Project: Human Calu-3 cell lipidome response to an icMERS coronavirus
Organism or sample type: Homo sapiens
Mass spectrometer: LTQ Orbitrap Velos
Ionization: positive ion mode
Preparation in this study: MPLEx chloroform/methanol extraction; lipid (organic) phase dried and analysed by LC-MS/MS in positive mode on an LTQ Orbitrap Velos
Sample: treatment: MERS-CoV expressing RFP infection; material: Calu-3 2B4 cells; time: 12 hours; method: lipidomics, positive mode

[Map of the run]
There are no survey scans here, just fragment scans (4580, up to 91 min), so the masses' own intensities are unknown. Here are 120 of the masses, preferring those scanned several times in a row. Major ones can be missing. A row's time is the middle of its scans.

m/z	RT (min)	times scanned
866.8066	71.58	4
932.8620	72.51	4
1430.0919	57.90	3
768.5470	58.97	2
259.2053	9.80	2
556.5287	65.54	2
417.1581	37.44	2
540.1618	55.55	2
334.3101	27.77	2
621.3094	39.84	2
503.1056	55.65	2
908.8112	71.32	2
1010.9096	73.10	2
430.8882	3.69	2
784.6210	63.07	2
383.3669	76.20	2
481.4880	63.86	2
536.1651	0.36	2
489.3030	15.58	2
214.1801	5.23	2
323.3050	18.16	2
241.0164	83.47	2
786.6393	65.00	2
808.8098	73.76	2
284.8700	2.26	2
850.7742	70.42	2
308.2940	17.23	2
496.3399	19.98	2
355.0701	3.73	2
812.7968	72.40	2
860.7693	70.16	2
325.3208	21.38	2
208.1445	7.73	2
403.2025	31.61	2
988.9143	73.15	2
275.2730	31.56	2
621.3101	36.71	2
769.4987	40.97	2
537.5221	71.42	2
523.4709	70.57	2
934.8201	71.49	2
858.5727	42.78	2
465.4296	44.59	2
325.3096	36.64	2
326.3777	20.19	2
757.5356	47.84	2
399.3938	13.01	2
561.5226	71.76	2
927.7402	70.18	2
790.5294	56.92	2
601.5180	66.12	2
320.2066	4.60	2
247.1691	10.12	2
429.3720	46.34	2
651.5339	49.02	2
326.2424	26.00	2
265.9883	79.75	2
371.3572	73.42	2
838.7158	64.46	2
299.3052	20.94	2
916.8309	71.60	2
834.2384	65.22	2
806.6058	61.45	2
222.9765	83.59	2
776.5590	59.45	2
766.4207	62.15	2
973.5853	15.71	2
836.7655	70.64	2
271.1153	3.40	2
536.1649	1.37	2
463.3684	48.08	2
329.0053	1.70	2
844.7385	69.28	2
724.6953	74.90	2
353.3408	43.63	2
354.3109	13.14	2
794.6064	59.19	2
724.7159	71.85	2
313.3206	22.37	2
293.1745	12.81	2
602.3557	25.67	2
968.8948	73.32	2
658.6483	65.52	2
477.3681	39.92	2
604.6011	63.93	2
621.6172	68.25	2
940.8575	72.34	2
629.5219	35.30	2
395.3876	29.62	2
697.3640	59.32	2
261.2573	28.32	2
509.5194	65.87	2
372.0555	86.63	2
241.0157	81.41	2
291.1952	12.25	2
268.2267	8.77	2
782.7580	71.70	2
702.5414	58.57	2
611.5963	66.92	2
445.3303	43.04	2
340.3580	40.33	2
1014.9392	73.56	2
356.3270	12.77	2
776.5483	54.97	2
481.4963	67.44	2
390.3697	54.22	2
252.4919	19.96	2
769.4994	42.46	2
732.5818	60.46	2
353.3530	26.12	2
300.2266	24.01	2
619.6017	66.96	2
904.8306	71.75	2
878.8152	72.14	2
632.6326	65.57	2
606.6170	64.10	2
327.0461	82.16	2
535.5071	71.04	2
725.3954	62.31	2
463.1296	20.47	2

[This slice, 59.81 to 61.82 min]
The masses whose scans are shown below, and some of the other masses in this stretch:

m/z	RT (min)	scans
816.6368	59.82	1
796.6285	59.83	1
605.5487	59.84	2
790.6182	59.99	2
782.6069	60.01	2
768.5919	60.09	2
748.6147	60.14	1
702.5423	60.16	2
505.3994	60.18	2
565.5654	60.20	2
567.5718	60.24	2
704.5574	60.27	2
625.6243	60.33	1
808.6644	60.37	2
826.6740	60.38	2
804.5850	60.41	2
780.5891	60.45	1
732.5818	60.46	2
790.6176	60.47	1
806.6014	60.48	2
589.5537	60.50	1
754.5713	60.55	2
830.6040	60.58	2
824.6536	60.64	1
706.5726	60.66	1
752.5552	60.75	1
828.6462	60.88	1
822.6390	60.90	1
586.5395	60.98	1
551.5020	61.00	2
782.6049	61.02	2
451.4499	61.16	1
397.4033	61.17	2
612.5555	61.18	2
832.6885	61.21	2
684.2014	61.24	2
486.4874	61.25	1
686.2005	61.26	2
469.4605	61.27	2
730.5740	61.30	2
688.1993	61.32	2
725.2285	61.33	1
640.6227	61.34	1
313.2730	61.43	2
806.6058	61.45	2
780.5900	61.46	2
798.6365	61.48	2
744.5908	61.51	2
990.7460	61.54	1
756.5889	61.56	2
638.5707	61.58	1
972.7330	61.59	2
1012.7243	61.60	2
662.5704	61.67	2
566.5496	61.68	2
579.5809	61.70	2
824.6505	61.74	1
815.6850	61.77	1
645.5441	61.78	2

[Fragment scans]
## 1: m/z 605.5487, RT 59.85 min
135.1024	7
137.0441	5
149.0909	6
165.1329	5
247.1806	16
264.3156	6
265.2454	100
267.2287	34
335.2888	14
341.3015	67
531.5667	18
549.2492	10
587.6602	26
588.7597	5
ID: Tentative composition C39H73O4+. Much of the strong signal is not assigned to this ion.

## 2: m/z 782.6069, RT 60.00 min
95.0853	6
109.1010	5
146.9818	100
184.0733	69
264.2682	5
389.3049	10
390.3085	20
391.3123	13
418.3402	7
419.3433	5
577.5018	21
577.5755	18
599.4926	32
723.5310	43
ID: Tentative composition C45H85NO7P+. A better scan would help confirm this. Estimated probability 0.68.
Annotated peaks:
- m/z 95.0853 C7H11+
- m/z 109.1010 C8H13+
- m/z 184.0733 C5H15NO4P+
- m/z 264.2682 C18H34N+
- m/z 389.3049 C25H41O3+
- m/z 599.4926 C38H65NO4+•
- m/z 723.5310 C42H76O7P+ (loss of C3H9N)

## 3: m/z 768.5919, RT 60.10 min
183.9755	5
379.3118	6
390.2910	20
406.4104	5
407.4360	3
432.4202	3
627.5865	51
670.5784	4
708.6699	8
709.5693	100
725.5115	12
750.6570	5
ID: Tentative composition C44H83NO7P+. A better scan would help confirm this. Much of the strong signal is not assigned to this ion.

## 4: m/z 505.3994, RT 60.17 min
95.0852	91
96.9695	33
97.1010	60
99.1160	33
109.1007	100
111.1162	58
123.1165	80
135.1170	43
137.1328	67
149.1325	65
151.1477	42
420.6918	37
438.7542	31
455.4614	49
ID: Tentative composition C30H53N2O4+. A better scan would help confirm this. Estimated probability 0.71.
Annotated peaks:
- m/z 95.0852 C7H11+
- m/z 97.1010 C7H13+
- m/z 99.1160 C7H15+
- m/z 109.1007 C8H13+
- m/z 111.1162 C8H15+
- m/z 123.1165 C9H15+
- m/z 135.1170 C10H15+
- m/z 137.1328 C10H17+
- m/z 149.1325 C11H17+
- m/z 151.1477 C11H19+

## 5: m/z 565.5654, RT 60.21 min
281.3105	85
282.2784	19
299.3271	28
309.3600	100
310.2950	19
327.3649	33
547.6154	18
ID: Composition C36H73N2O2+; not identified further. A better scan would help confirm this. Much of the strong signal is not assigned to this ion.

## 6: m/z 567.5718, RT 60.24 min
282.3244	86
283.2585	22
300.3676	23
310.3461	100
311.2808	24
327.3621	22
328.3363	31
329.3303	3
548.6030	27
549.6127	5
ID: Tentative composition C36H73N2O2+. What was isolated is the M+2 isotope of that ion.

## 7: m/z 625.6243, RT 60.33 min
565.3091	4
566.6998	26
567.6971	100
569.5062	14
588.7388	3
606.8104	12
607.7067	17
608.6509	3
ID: Reads as inorganic or metal-containing ion. Estimated probability 0.65.

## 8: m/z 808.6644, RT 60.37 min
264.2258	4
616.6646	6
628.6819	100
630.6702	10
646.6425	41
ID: Composition C48H90NO8+; not identified further. A better scan would help confirm this.

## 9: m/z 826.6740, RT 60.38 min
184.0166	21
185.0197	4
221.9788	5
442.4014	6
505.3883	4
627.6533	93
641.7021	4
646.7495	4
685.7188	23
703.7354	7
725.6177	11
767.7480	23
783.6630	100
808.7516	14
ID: Tentative composition C48H92NO9+. A better scan would help confirm this.

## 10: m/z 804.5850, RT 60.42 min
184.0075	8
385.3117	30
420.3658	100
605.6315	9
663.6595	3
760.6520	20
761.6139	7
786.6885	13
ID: Composition C47H83NO7P+; not identified further. A better scan would help confirm this.

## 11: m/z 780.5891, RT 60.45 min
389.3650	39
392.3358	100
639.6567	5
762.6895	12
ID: Tentative composition C45H83NO7P+. A better scan would help confirm this.

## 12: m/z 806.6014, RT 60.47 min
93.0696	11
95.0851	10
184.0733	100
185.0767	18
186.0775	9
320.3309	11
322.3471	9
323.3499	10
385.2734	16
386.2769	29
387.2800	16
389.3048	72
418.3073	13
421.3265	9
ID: Tentative composition C47H85NO7P+. Estimated probability 0.80.
Annotated peaks:
- m/z 93.0696 C7H9+
- m/z 95.0851 C7H11+
- m/z 184.0733 C5H15NO4P+
- m/z 320.3309 C22H42N+
- m/z 322.3471 C22H44N+
- m/z 385.2734 C25H37O3+
- m/z 389.3048 C25H41O3+
- m/z 418.3073 C22H45NO4P+

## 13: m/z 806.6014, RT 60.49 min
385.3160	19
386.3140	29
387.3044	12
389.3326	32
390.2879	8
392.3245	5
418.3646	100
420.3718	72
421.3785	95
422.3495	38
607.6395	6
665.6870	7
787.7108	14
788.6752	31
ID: Tentative composition C47H85NO7P+. A better scan would help confirm this.

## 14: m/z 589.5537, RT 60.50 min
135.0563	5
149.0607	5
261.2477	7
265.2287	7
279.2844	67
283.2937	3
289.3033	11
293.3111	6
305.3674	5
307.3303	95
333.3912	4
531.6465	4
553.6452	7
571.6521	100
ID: Composition C39H73O3+; not identified further. A better scan would help confirm this.

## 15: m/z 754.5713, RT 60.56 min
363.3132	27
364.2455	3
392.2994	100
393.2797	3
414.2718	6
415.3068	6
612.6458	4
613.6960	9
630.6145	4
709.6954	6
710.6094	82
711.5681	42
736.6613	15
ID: Composition C43H81NO7P+; not identified further. A better scan would help confirm this.

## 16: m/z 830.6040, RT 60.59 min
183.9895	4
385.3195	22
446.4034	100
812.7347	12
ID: Composition C49H85NO7P+; not identified further. Estimated probability 0.97. Class: Glycerophospholipids. A better scan would help confirm this.

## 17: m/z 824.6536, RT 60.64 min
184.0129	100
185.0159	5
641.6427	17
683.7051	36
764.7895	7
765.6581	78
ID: Tentative composition C48H91NO7P+. A better scan would help confirm this. Estimated probability 0.62.
Annotated peaks:
- m/z 641.6427 C41H85O4+

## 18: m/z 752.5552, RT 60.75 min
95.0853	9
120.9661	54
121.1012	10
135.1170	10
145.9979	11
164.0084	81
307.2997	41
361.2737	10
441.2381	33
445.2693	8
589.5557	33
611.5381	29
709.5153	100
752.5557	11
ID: Precursor loses C2H8NO4P to 611.5381. Small ions: 135.1170 C10H15+, 121.1012 C9H13+, 95.0853 C7H11+.

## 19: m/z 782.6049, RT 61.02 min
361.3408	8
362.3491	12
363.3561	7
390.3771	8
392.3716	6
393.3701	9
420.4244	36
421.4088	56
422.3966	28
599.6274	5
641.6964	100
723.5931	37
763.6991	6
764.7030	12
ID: Tentative composition C45H85NO7P+. A better scan would help confirm this. Much of the strong signal is not assigned to this ion.

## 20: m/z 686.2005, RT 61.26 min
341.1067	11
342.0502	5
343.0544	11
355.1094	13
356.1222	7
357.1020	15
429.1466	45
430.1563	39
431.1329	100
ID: Reads as siloxane background ion. A better scan would help confirm this. Estimated probability 0.93.

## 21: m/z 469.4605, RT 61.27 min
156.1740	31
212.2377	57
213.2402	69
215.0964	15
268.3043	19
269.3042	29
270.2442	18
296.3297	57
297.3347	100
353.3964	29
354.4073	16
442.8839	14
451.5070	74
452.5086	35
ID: Tentative composition C30H61O3+. A better scan would help confirm this.

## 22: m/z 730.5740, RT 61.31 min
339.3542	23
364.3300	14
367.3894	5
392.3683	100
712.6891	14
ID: Tentative composition C41H81NO7P+. A better scan would help confirm this.

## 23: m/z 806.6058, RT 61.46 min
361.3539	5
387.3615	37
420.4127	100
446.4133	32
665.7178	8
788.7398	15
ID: Composition C47H85NO7P+; not identified further. A better scan would help confirm this. Much of the strong signal is not assigned to this ion.

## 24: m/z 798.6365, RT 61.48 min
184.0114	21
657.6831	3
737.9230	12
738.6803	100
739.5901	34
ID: Tentative composition C46H89NO7P+. A better scan would help confirm this. Much of the strong signal is not assigned to this ion.

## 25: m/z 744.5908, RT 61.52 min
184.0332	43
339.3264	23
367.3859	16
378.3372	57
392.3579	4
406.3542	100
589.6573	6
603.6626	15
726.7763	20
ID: Tentative composition C42H83NO7P+. A better scan would help confirm this.

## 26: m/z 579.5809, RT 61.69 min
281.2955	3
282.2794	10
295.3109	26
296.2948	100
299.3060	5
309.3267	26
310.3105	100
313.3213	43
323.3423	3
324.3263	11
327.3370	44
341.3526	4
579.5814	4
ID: [M+H]+ of C37H74N2O2; probably N-[2-(heptadecanoylamino)ethyl]octadecanamide, CCCCCCCCCCCCCCCCCC(=O)NCCNC(=O)CCCCCCCCCCCCCCCC or a near isomer. Estimated probability 0.74. Class: Fatty Acyls.
Annotated peaks:
- m/z 282.2794 C18H36NO+
- m/z 295.3109 C19H39N2+
- m/z 296.2948 C19H38NO+
- m/z 299.3060 C18H39N2O+
- m/z 309.3267 C20H41N2+
- m/z 310.3105 C20H40NO+
- m/z 313.3213 C19H41N2O+
- m/z 324.3263 C21H42NO+
- m/z 327.3370 C20H43N2O+
- m/z 341.3526 C21H45N2O+
- m/z 579.5814 C37H75N2O2+ precursor

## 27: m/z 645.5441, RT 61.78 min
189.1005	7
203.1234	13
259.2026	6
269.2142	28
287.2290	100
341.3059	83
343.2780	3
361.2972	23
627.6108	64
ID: Tentative composition C41H73O5+. Much of the strong signal is not assigned to this ion.

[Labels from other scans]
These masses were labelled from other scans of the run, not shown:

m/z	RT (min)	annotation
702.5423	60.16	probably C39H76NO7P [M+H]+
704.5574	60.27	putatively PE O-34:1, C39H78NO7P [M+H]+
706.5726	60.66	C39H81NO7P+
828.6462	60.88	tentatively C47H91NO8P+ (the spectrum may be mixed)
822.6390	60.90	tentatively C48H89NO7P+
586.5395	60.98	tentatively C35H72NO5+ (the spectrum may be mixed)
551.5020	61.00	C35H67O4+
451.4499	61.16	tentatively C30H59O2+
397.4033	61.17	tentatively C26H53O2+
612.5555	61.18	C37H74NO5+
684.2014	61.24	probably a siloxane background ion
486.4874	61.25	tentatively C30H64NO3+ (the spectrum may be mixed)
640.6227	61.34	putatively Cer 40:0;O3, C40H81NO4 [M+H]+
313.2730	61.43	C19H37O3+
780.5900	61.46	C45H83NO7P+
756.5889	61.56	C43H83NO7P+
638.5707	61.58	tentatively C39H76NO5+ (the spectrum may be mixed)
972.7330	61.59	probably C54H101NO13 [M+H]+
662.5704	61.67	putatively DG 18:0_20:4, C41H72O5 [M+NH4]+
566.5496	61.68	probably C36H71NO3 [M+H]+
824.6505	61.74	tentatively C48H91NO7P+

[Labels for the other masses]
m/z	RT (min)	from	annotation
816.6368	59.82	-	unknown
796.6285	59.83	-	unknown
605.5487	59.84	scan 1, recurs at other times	tentatively C39H73O4+ (the spectrum may be mixed) (perhaps background, or a peak's tail)
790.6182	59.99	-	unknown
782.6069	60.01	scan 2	tentatively C45H85NO7P+
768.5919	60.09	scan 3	tentatively C44H83NO7P+ (the spectrum may be mixed)
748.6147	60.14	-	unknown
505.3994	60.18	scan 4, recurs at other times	tentatively C30H53N2O4+ (perhaps background, or a peak's tail)
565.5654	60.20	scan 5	probably C36H73N2O2+ (the spectrum may be mixed)
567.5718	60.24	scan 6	perhaps an isotope peak of C36H73N2O2+
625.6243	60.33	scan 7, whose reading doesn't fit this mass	unknown
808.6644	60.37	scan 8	probably C48H90NO8+
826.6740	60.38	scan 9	tentatively C48H92NO9+
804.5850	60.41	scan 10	probably C47H83NO7P+
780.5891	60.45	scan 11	tentatively C45H83NO7P+
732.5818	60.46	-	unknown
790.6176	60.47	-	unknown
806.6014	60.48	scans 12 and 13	tentatively C47H85NO7P+
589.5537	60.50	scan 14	probably C39H73O3+
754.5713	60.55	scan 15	probably C43H81NO7P+
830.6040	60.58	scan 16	probably C49H85NO7P+
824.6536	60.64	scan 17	tentatively C48H91NO7P+
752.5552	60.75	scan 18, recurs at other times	unknown (perhaps background, or a peak's tail)
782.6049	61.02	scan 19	tentatively C45H85NO7P+ (the spectrum may be mixed)
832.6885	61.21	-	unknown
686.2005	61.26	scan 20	probably a siloxane background ion
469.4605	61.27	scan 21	tentatively C30H61O3+
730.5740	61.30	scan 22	tentatively C41H81NO7P+
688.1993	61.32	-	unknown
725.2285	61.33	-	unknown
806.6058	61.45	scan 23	probably C47H85NO7P+ (the spectrum may be mixed)
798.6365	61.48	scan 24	tentatively C46H89NO7P+ (the spectrum may be mixed)
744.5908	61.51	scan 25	tentatively C42H83NO7P+
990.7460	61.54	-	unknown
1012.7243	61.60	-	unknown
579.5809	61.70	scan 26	likely N-[2-(heptadecanoylamino)ethyl]octadecanamide or an isomer, C37H74N2O2 [M+H]+, usually a lab contaminant
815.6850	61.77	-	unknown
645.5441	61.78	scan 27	tentatively C41H73O5+ (the spectrum may be mixed)